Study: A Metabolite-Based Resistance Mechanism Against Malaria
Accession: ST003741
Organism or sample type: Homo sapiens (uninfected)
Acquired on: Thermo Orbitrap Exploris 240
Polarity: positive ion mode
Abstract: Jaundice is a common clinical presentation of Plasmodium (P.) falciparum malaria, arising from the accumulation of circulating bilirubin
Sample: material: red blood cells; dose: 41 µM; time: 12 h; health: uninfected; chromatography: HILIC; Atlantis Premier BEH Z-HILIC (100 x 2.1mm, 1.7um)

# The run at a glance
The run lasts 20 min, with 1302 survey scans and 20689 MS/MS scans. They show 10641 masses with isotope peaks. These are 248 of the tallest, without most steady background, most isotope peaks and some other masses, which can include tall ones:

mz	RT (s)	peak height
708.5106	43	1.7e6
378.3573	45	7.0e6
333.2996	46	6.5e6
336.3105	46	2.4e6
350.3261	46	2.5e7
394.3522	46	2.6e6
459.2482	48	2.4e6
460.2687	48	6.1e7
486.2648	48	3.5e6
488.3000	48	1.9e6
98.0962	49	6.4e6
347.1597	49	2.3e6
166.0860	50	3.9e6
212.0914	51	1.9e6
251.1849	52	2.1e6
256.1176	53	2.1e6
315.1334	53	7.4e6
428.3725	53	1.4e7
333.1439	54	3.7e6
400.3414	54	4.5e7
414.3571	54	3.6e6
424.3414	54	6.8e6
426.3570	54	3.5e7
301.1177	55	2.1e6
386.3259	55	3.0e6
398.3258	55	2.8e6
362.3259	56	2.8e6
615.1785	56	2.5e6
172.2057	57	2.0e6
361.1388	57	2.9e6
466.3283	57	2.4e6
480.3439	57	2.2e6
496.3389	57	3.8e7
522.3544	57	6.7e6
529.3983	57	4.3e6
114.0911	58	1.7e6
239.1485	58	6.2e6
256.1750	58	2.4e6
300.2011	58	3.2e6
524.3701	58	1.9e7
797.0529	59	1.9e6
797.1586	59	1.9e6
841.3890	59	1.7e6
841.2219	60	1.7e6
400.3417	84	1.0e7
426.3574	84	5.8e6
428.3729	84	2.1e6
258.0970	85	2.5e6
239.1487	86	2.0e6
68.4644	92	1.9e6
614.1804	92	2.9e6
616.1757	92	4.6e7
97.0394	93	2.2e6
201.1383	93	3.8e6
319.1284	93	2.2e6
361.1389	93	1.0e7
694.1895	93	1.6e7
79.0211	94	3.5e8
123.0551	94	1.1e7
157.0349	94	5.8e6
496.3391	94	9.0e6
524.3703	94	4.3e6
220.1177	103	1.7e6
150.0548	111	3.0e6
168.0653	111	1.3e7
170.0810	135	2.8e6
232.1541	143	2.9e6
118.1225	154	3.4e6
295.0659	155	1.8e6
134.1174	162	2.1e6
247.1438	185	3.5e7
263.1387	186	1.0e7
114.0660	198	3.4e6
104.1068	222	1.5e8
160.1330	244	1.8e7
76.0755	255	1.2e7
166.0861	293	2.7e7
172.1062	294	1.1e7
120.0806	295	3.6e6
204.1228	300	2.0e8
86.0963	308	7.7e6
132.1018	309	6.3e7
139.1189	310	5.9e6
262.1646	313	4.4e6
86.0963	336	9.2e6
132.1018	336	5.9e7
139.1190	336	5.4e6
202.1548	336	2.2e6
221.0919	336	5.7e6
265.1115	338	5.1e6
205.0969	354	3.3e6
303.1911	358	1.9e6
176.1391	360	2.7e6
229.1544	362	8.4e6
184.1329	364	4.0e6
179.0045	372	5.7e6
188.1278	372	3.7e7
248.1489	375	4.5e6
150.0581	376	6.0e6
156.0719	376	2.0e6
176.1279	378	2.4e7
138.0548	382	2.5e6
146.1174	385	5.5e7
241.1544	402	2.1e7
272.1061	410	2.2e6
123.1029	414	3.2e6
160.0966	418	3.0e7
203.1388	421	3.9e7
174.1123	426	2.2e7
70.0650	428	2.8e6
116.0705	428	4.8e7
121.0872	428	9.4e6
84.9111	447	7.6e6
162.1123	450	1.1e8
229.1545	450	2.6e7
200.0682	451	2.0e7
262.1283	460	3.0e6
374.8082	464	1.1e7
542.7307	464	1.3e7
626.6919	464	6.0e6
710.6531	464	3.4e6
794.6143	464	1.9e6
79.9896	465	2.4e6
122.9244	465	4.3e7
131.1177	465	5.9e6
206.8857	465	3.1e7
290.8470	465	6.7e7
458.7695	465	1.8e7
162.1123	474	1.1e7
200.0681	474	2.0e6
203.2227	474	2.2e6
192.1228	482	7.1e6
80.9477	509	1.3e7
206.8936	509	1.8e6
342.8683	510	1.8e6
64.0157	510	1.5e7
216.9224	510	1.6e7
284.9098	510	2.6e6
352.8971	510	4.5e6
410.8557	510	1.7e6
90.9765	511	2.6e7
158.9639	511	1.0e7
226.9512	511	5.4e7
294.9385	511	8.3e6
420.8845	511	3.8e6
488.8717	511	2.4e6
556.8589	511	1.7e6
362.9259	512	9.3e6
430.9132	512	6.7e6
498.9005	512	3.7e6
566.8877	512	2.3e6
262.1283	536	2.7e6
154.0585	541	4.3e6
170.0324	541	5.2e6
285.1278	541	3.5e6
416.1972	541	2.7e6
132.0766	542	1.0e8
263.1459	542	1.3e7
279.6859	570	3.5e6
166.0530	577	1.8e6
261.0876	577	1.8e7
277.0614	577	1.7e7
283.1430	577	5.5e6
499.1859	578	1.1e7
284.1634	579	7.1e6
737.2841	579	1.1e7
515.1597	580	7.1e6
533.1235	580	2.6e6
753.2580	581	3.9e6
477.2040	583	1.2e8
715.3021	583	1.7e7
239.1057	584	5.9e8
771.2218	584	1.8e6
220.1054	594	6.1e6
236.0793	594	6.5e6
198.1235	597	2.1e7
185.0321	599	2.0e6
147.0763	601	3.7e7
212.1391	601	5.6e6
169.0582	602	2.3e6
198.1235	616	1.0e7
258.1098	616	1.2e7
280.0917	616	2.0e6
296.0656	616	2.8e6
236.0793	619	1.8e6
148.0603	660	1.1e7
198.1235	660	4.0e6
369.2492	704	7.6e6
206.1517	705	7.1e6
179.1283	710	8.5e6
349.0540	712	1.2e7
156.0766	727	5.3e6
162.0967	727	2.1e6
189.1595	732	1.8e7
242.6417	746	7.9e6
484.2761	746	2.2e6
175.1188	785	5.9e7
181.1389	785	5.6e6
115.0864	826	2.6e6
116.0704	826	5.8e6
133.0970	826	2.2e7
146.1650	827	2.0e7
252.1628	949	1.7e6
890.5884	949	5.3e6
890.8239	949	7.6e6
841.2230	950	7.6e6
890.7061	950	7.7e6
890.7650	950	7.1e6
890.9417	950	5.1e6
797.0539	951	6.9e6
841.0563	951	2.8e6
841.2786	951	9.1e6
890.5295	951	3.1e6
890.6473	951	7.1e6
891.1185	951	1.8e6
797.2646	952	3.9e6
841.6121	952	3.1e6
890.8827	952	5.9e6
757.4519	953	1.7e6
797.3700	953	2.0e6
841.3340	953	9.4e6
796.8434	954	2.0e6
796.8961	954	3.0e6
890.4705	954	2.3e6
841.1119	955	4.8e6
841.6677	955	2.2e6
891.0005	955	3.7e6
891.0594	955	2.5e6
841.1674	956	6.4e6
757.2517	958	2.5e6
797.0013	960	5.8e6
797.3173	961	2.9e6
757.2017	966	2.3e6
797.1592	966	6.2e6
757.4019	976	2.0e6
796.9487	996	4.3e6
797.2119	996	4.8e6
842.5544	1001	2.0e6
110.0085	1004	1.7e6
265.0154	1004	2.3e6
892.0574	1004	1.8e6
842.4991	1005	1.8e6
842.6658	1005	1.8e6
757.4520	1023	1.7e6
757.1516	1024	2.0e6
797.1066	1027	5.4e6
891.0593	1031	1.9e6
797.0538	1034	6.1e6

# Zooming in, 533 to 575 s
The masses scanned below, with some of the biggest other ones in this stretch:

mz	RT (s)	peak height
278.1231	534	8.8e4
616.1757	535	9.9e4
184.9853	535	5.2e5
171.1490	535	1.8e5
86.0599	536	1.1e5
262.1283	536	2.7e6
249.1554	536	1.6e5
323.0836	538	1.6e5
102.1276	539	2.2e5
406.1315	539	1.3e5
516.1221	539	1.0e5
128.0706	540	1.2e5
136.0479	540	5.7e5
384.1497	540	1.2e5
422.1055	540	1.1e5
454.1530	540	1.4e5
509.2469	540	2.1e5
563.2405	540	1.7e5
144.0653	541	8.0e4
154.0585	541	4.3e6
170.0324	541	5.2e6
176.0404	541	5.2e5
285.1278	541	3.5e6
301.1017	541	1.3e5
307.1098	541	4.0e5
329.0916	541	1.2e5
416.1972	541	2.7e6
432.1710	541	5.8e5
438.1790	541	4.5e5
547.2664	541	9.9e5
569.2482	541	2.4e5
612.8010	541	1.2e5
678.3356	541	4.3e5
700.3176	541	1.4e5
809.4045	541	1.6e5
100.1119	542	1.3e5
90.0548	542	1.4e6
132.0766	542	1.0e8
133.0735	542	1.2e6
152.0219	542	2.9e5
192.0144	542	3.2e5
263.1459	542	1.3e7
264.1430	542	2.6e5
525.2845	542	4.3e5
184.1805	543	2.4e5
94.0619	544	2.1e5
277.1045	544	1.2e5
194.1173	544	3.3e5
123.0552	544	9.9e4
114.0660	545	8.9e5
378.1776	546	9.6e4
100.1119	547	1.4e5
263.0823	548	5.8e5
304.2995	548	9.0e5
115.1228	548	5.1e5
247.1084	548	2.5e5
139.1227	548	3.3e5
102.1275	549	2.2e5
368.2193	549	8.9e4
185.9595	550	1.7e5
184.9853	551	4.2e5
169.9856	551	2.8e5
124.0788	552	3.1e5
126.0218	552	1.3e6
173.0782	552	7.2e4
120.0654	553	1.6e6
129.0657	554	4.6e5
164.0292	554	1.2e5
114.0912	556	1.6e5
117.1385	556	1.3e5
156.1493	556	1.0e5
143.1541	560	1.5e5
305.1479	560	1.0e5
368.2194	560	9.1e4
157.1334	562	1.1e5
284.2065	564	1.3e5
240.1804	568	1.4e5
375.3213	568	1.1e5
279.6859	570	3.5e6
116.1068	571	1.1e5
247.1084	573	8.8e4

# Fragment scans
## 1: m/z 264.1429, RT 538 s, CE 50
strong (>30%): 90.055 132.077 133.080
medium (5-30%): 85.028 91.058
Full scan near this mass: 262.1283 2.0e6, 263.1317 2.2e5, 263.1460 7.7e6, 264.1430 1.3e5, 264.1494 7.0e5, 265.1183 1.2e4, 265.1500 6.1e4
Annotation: By mass alone: 90.055 C3H8NO2+, 85.028 C4H5O2+. The spectrum may be mixed.

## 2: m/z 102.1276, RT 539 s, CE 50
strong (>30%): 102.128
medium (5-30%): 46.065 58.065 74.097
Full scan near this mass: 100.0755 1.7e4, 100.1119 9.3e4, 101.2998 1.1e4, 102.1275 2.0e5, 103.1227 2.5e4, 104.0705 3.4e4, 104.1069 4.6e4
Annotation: Likely Triethylamine, CCN(CC)CC (C6H15N, [M+H]+). Confidence 0.71.
Annotated peaks: 46.065 = C2H8N+ (loss of C4H8); 58.065 = C3H8N+ (loss of C3H8); 74.097 = C4H12N+ (loss of C2H4); 102.128 = C6H16N+ precursor
Structure candidates for C6H15N [M+H]+, most likely first: Triethylamine, CCN(CC)CC (71%); none of these (29%)

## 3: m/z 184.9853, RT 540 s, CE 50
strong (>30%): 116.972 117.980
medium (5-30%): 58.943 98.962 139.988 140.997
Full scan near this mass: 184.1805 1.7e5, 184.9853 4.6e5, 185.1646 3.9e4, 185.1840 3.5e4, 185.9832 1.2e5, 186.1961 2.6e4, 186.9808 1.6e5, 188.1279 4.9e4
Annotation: Likely inorganic or metal-containing ion. Confidence 0.80.

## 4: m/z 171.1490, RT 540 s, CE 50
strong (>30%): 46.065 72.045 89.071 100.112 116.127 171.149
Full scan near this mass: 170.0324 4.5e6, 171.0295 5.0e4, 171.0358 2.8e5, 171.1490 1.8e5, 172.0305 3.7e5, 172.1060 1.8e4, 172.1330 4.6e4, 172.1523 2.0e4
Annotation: Ion C9H19N2O+, likely [M+H]+ of C9H18N2O; structure open. Confidence 0.80. The spectrum may be mixed.
Annotated peaks: 46.065 = C2H8N+ (loss of C7H11NO); 72.045 = C3H6NO+ (loss of C6H13N); 89.071 = C3H9N2O+ (loss of C6H10); 100.112 = C6H14N+ (loss of C3H5NO); 171.149 = C9H19N2O+ precursor
Structure candidates for C9H18N2O [M+H]+, most likely first: 3-Cyclohexyl-1,1-dimethylurea, CN(C)C(=O)NC1CCCCC1 (13%); none of these (87%)

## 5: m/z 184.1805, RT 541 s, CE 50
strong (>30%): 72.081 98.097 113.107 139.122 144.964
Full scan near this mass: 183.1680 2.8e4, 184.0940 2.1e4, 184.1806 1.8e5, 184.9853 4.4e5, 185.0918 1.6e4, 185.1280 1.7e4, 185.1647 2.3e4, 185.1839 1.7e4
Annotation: Ion C10H22N3+, likely [M+H]+ of C10H21N3; structure open. Confidence 0.83.
Annotated peaks: 72.081 = C4H10N+ (loss of C6H12N2); 98.097 = C6H12N+ (loss of C4H10N2); 113.107 = C6H13N2+ (loss of C4H9N); 139.122 = C8H15N2+ (loss of C2H7N)

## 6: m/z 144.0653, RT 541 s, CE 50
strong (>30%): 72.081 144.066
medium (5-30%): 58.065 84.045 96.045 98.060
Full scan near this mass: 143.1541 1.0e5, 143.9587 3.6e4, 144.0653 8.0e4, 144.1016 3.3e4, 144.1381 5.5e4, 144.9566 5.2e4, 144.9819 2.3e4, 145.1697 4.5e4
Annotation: Ion C6H10NO3+, likely [M+H]+ of C6H9NO3; structure open. Confidence 0.84. The spectrum may be mixed.
Annotated peaks: 58.065 = C3H8N+ (loss of C3H2O3); 72.081 = C4H10N+ (loss of C2O3); 84.045 = C4H6NO+ (loss of C2H4O2); 96.045 = C5H6NO+ (loss of CH4O2); 98.060 = C5H8NO+ (loss of CH2O2); 144.066 = C6H10NO3+ precursor
Structure candidates for C6H9NO3 [M+H]+, most likely first: Trimethadione, CN1C(=O)OC(C)(C)C1=O (23%); none of these (77%)

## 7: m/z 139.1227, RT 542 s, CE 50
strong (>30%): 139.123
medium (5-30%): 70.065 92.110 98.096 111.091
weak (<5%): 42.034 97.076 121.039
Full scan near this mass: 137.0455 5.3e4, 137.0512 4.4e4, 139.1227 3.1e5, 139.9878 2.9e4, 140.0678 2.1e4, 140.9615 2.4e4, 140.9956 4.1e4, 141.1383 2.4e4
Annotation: Composition C8H15N2+; not identified further. Confidence 1.00.
Annotated peaks: 42.034 = C2H4N+ (loss of C6H11N); 70.065 = C4H8N+ (loss of C4H7N); 97.076 = C5H9N2+ (loss of C3H6); 98.096 = C6H12N+ (loss of C2H3N); 111.091 = C6H11N2+ (loss of C2H4); 139.123 = C8H15N2+ precursor

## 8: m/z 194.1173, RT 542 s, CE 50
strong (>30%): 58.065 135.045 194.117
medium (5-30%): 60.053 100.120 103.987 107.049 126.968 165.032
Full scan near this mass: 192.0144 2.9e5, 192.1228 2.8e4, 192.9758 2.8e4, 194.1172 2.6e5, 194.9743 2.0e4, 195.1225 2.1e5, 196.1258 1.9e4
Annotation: Losses from the precursor: C3H9N to 135.045. By mass alone: 107.049 C7H7O+, 58.065 C3H8N+.

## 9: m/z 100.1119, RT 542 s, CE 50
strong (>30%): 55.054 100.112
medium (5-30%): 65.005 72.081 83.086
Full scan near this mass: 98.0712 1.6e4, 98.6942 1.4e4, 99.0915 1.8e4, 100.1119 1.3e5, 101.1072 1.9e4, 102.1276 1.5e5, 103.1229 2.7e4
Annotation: Ion C6H14N+, likely [M+H]+ of C6H13N; structure open. Confidence 0.90.
Annotated peaks: 55.054 = C4H7+ (loss of C2H7N); 72.081 = C4H10N+ (loss of C2H4); 83.086 = C6H11+ (loss of NH3); 100.112 = C6H14N+ precursor
Structure candidates for C6H13N [M+H]+, most likely first: Cyclohexylamine, NC1CCCCC1 (18%); 1,2-dimethylcyclobutan-1-amine, CC1CCC1(C)N (9%); Hexamethyleneimine, C1CCCNCC1 (7%); none of these (66%)

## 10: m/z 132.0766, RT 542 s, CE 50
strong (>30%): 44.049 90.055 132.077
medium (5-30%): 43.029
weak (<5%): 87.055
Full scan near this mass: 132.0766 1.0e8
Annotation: C4H9N3O2, seen as [M+H]+. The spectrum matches Creatine, CN(CC(=O)O)C(=N)N (MSI level 2). Regioisomers cannot be ruled out by MS2.
Annotated peaks: 44.049 = C2H6N+ (loss of C2H4N2O2); 87.055 = C3H7N2O+ (loss of CH3NO); 90.055 = C3H8NO2+ (loss of CH2N2); 132.077 = C4H10N3O2+ precursor

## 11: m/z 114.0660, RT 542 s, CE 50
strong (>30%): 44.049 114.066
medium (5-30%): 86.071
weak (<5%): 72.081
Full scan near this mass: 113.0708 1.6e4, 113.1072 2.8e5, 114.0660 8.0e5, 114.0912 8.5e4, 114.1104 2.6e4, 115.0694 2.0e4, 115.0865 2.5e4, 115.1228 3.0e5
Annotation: Likely Creatinine, CN1CC(=O)NC1=N (C4H7N3O, [M+H]+). Confidence 0.87. Class: Carboxylic acids and derivatives.
Annotated peaks: 44.049 = C2H6N+ (loss of C2H2N2O); 86.071 = C3H8N3+ (loss of CO); 114.066 = C4H8N3O+ precursor
Structure candidates for C4H7N3O [M+H]+, most likely first: Creatinine, CN1CC(=O)NC1=N (87%); none of these (13%)

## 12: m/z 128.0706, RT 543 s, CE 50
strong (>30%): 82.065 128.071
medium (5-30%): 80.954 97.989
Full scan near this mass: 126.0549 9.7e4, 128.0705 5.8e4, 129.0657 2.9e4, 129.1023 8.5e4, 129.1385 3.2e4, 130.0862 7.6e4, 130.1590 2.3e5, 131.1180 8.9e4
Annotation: Best ion formula, uncertain: C6H10NO2+. Confidence 0.79.
Annotated peaks: 82.065 = C5H8N+ (loss of CH2O2); 128.071 = C6H10NO2+ precursor
Structure candidates for C6H9NO2 [M+H]+, most likely first: 2,3,4,5-tetrahydropyridine-2-carboxylic acid, O=C(O)C1CCCC=N1 (7%); 4-Methylene-proline, C=C1CNC(C(=O)O)C1 (3%); none of these (90%)

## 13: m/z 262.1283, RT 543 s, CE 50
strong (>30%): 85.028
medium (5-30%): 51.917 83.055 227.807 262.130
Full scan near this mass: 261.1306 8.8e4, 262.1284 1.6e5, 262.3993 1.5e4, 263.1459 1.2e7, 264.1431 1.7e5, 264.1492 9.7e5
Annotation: Composition C11H20NO6+; not identified further. This scan alone may not settle the call. Confidence 0.93.
Annotated peaks: 85.028 = C4H5O2+ (loss of C7H15NO4); 262.130 = C11H20NO6+ precursor

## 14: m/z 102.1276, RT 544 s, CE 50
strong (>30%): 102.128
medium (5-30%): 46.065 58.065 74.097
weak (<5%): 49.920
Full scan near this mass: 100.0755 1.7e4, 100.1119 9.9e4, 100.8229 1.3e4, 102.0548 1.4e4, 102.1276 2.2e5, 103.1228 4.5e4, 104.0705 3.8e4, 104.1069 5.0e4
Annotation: Likely Triethylamine, CCN(CC)CC (C6H15N, [M+H]+). Confidence 0.71.
Annotated peaks: 46.065 = C2H8N+ (loss of C4H8); 58.065 = C3H8N+ (loss of C3H8); 74.097 = C4H12N+ (loss of C2H4); 102.128 = C6H16N+ precursor
Structure candidates for C6H15N [M+H]+, most likely first: Triethylamine, CCN(CC)CC (71%); none of these (29%)

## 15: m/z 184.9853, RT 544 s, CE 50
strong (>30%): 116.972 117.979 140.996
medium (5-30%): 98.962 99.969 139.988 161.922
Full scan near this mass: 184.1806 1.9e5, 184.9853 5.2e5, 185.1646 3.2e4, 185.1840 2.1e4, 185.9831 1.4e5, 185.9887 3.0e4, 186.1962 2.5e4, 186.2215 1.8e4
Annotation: Likely inorganic or metal-containing ion. Confidence 0.80.

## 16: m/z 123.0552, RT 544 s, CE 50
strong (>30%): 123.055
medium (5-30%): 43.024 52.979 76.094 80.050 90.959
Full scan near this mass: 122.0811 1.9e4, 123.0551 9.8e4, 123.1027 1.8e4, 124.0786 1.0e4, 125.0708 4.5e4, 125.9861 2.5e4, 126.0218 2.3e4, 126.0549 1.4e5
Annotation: Best ion formula, uncertain: C6H7N2O+.

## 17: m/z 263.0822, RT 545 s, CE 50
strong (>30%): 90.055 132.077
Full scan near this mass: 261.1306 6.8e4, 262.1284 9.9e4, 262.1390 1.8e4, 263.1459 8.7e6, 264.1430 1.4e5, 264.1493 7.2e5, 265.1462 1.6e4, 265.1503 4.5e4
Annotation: Best ion formula, uncertain: C8H20KN2O3S+. Another ion of the same compound would help confirm this. The spectrum may be mixed.

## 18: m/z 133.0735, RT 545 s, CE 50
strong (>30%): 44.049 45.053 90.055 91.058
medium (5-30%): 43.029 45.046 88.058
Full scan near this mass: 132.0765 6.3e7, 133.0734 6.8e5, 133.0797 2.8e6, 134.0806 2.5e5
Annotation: By mass alone: 90.055 C3H8NO2+, 44.049 C2H6N+. The spectrum may be mixed.

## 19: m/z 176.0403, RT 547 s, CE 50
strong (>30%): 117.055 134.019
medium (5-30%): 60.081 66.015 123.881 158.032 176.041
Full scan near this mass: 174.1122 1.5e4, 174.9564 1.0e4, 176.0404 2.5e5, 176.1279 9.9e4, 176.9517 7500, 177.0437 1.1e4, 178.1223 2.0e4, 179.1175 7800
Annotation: Comes out with scan 10, and together they fit one molecule, C4H9N3O2, as [M+H]+ there and [M+2Na-H]+ here. From this scan alone: Unknown.

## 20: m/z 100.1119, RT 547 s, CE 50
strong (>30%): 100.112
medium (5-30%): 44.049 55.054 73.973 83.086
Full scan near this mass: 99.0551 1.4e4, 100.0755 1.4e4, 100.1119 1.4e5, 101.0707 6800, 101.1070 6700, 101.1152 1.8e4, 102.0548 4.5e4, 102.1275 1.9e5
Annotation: Ion C6H14N+, likely [M+H]+ of C6H13N; structure open. Confidence 0.85.
Annotated peaks: 44.049 = C2H6N+ (loss of C4H8); 55.054 = C4H7+ (loss of C2H7N); 83.086 = C6H11+ (loss of NH3); 100.112 = C6H14N+ precursor
Structure candidates for C6H13N [M+H]+, most likely first: Cyclohexylamine, NC1CCCCC1 (17%); Hexamethyleneimine, C1CCCNCC1 (4%); 2,4-dimethylcyclobutan-1-amine, CC1CC(C)C1N (3%); none of these (76%)

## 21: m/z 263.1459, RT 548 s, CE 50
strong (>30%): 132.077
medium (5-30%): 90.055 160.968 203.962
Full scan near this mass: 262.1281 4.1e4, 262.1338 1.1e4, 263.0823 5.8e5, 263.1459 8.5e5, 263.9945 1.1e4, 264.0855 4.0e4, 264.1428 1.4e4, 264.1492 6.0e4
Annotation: Elutes with scan 10, and the two masses fit one molecule, C4H9N3O2, as [M+H]+ there and [2M+H]+ here. So this ion is probably C8H19N6O4+.
Annotated peaks: 90.055 = C3H8NO2+ (loss of C5H11N5O2); 132.077 = C4H10N3O2+ (loss of C4H9N3O2)

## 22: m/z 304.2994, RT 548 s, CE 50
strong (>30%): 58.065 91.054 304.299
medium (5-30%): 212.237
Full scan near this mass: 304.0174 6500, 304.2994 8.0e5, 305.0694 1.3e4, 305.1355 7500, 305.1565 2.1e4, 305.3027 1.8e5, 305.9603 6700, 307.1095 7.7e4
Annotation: Composition C21H38N+; not identified further. Confidence 1.00.
Annotated peaks: 58.065 = C3H8N+; 91.054 = C7H7+; 212.237 = C14H30N+ (loss of C7H8); 304.299 = C21H38N+ precursor

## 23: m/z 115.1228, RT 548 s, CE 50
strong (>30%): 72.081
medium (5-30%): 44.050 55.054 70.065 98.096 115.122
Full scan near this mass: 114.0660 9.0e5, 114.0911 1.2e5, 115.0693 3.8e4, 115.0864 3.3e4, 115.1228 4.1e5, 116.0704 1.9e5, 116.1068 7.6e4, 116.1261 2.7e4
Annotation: Ion C6H15N2+, likely [M+H]+ of C6H14N2; structure open. Confidence 0.74.
Annotated peaks: 44.050 = C2H6N+ (loss of C4H9N); 55.054 = C4H7+ (loss of C2H8N2); 70.065 = C4H8N+ (loss of C2H7N); 72.081 = C4H10N+ (loss of C2H5N); 98.096 = C6H12N+ (loss of NH3); 115.122 = C6H15N2+ precursor
Structure candidates for C6H14N2 [M+H]+, most likely first: 2,4,5-trimethylimidazolidine, CC1NC(C)C(C)N1 (5%); 2-methyl-1,3-diazepane, CC1NCCCCN1 (4%); N'-ethenylbutane-1,4-diamine, C=CNCCCCN (4%); 2-(aziridin-1-yl)-2-methylpropan-1-amine, CC(C)(CN)N1CC1 (3%); none of these (84%)

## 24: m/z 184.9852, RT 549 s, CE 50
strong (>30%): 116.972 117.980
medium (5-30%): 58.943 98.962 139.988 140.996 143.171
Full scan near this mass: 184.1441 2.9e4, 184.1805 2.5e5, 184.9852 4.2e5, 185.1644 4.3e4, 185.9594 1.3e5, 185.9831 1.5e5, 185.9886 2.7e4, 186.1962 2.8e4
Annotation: Likely inorganic or metal-containing ion. Confidence 0.80.

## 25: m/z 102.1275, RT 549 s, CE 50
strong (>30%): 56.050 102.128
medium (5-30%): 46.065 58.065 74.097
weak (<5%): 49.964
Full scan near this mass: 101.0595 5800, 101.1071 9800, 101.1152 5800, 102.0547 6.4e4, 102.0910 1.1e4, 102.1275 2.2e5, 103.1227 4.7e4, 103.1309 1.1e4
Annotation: Composition C6H16N+; not identified further.

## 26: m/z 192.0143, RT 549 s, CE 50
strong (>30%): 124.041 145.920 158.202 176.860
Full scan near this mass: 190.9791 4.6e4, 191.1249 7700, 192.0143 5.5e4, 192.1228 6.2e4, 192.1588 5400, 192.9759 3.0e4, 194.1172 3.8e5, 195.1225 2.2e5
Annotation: Best ion formula, uncertain: C4H8KN3NaO2+. Another ion of the same compound would help confirm this. Much of the strong signal is not assigned to this ion. The spectrum may be mixed.

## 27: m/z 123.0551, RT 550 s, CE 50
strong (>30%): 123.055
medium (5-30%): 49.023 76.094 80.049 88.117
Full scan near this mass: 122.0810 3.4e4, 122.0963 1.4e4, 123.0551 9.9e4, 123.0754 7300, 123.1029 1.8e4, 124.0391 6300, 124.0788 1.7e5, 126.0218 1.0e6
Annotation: Ion C6H7N2O+, likely [M+H]+ of C6H6N2O; structure open.

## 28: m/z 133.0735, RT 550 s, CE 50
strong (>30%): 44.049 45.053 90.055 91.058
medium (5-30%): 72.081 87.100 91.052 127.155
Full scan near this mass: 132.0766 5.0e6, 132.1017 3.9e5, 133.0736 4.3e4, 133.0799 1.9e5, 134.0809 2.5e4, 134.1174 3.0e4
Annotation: By mass alone: 90.055 C3H8NO2+, 72.081 C4H10N+, 44.049 C2H6N+. The spectrum may be mixed.

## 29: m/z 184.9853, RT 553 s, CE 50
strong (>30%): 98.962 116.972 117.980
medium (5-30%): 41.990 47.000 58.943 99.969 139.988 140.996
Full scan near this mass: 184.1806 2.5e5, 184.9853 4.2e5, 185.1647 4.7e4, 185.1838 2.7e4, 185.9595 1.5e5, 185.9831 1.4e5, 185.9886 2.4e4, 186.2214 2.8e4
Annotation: Likely inorganic or metal-containing ion. Confidence 0.80.

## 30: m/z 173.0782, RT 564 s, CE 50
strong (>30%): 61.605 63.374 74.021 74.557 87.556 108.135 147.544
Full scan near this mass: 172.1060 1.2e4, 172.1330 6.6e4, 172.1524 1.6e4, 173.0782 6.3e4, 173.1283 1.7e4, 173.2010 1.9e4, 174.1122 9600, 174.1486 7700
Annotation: Composition C6H14NaO4+; not identified further. Another ion of the same compound would help confirm this. Much of the strong signal is not assigned to this ion.

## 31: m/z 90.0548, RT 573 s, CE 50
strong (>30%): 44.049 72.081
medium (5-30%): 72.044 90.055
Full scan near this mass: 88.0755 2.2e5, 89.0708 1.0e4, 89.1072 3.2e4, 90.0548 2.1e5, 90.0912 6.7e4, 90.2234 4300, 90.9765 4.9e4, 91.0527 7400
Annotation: This mass peaks at the same time as that of scan 10, which has this ion among its fragments, so it may be a piece broken off in the ion source. Going by this scan only: Ion C3H8NO2+, likely [M+H]+ of C3H7NO2; structure open. Confidence 0.85.
Annotated peaks: 44.049 = C2H6N+ (loss of CH2O2); 72.044 = C3H6NO+ (loss of H2O); 90.055 = C3H8NO2+ precursor

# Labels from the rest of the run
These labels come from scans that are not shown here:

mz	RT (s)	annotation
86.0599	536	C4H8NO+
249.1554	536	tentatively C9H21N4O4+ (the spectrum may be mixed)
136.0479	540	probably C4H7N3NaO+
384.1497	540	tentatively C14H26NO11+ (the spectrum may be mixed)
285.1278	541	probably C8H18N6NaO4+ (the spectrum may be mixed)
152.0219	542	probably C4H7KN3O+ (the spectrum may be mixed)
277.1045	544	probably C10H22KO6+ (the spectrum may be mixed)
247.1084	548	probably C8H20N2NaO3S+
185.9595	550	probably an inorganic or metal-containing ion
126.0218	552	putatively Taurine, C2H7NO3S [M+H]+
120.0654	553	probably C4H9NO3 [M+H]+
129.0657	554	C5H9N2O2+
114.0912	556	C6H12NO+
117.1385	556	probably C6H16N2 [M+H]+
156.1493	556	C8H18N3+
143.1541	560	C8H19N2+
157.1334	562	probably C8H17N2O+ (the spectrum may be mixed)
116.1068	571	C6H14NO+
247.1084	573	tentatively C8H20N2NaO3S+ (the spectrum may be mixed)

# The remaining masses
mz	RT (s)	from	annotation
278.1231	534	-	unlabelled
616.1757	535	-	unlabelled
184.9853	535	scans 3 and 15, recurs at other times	probably an inorganic or metal-containing ion (perhaps background, or a peak's tail)
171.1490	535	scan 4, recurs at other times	probably C9H18N2O [M+H]+ (the spectrum may be mixed) (perhaps background, or a peak's tail)
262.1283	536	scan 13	probably C11H20NO6+
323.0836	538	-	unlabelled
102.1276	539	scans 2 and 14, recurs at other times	likely Triethylamine, C6H15N [M+H]+, usually a lab contaminant (perhaps background, or a peak's tail)
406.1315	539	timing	probably [M+Na]+ of the molecule that gives 384.1497 (tentatively C14H25NO11)
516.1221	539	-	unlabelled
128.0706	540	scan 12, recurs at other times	tentatively C6H10NO2+ (perhaps background, or a peak's tail)
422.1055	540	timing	probably [M+K]+ of the molecule that gives 384.1497 (tentatively C14H25NO11)
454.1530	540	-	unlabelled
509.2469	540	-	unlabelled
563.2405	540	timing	probably [2M+K]+ of the molecule that gives 285.1278 (C8H18N6O4)
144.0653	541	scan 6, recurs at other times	probably C6H9NO3 [M+H]+ (the spectrum may be mixed) (perhaps background, or a peak's tail)
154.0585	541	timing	probably [M+Na]+ of the molecule that gives 132.0766 (putatively Creatine)
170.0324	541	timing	probably [M+K]+ of the molecule that gives 132.0766 (putatively Creatine)
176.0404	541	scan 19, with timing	probably [M+2Na-H]+ of the molecule that gives 132.0766 (putatively Creatine)
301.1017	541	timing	probably [2M+K]+ of the molecule that gives 132.0766 (putatively Creatine)
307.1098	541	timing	probably [M+2Na-H]+ of the molecule that gives 285.1278 (C8H18N6O4)
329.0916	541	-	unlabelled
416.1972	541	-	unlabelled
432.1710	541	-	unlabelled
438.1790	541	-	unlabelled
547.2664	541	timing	probably [2M+Na]+ of the molecule that gives 285.1278 (C8H18N6O4)
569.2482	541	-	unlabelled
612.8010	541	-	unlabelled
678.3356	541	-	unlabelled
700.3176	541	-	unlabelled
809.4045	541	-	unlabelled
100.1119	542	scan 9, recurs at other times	probably C6H13N [M+H]+ (perhaps background, or a peak's tail)
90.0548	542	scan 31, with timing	C3H8NO2+, probably an in-source fragment of the molecule that gives 132.0766 (putatively Creatine)
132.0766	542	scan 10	putatively Creatine, C4H9N3O2 [M+H]+
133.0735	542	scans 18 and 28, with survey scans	probably an isotope peak of 132.0766
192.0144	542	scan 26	tentatively C4H8KN3NaO2+ (the spectrum may be mixed)
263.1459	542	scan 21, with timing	probably [2M+H]+ of the molecule that gives 132.0766 (putatively Creatine)
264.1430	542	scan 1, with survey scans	probably an isotope peak of 263.1459
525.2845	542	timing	probably [2M+H]+ of the molecule that gives 285.1278 (C8H18N6O4)
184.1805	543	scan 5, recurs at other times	probably C10H21N3 [M+H]+ (perhaps background, or a peak's tail)
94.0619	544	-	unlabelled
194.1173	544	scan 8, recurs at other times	unlabelled (perhaps background, or a peak's tail)
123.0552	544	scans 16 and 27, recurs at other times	probably C6H6N2O [M+H]+ (perhaps background, or a peak's tail)
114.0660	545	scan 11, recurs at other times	likely Creatinine, C4H7N3O [M+H]+ (perhaps background, or a peak's tail)
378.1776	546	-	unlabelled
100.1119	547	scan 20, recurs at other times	probably C6H13N [M+H]+ (perhaps background, or a peak's tail)
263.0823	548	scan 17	tentatively C8H20KN2O3S+ (the spectrum may be mixed)
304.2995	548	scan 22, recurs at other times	C21H38N+ (perhaps background, or a peak's tail)
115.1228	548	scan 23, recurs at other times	probably C6H14N2 [M+H]+ (perhaps background, or a peak's tail)
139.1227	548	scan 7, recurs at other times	C8H15N2+ (perhaps background, or a peak's tail)
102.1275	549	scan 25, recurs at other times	probably C6H16N+ (perhaps background, or a peak's tail)
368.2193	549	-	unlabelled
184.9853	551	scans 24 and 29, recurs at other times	probably an inorganic or metal-containing ion (perhaps background, or a peak's tail)
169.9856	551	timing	probably [M+2Na-H]+ of the molecule that gives 126.0218 (putatively Taurine)
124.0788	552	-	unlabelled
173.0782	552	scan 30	probably C6H14NaO4+ (the spectrum may be mixed)
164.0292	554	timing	probably [M+2Na-H]+ of the molecule that gives 120.0654 (C4H9NO3)
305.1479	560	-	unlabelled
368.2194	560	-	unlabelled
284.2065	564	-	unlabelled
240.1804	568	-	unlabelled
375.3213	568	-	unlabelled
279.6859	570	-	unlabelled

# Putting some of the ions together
- At 540 s, 3 masses probably come from one molecule, C14H25NO11: 384.1497 [M+H]+, 406.1315 [M+Na]+ and 422.1055 [M+K]+.
- At 541 s, 5 masses probably come from one molecule, C8H18N6O4: 285.1278 [M+Na]+, 307.1098 [M+2Na-H]+, 525.2845 [2M+H]+, 547.2664 [2M+Na]+ and 563.2405 [2M+K]+.
- At 542 s, 7 masses probably come from one molecule, putatively Creatine (C4H9N3O2): 132.0766 [M+H]+, 154.0585 [M+Na]+, 170.0324 [M+K]+, 176.0404 [M+2Na-H]+, 263.1459 [2M+H]+, 301.1017 [2M+K]+ and 90.0548 fragment.
- At 552 s, 2 masses probably come from one molecule, putatively Taurine (C2H7NO3S): 126.0218 [M+H]+ and 169.9856 [M+2Na-H]+.
- At 553 s, 2 masses probably come from one molecule, C4H9NO3: 120.0654 [M+H]+ and 164.0292 [M+2Na-H]+.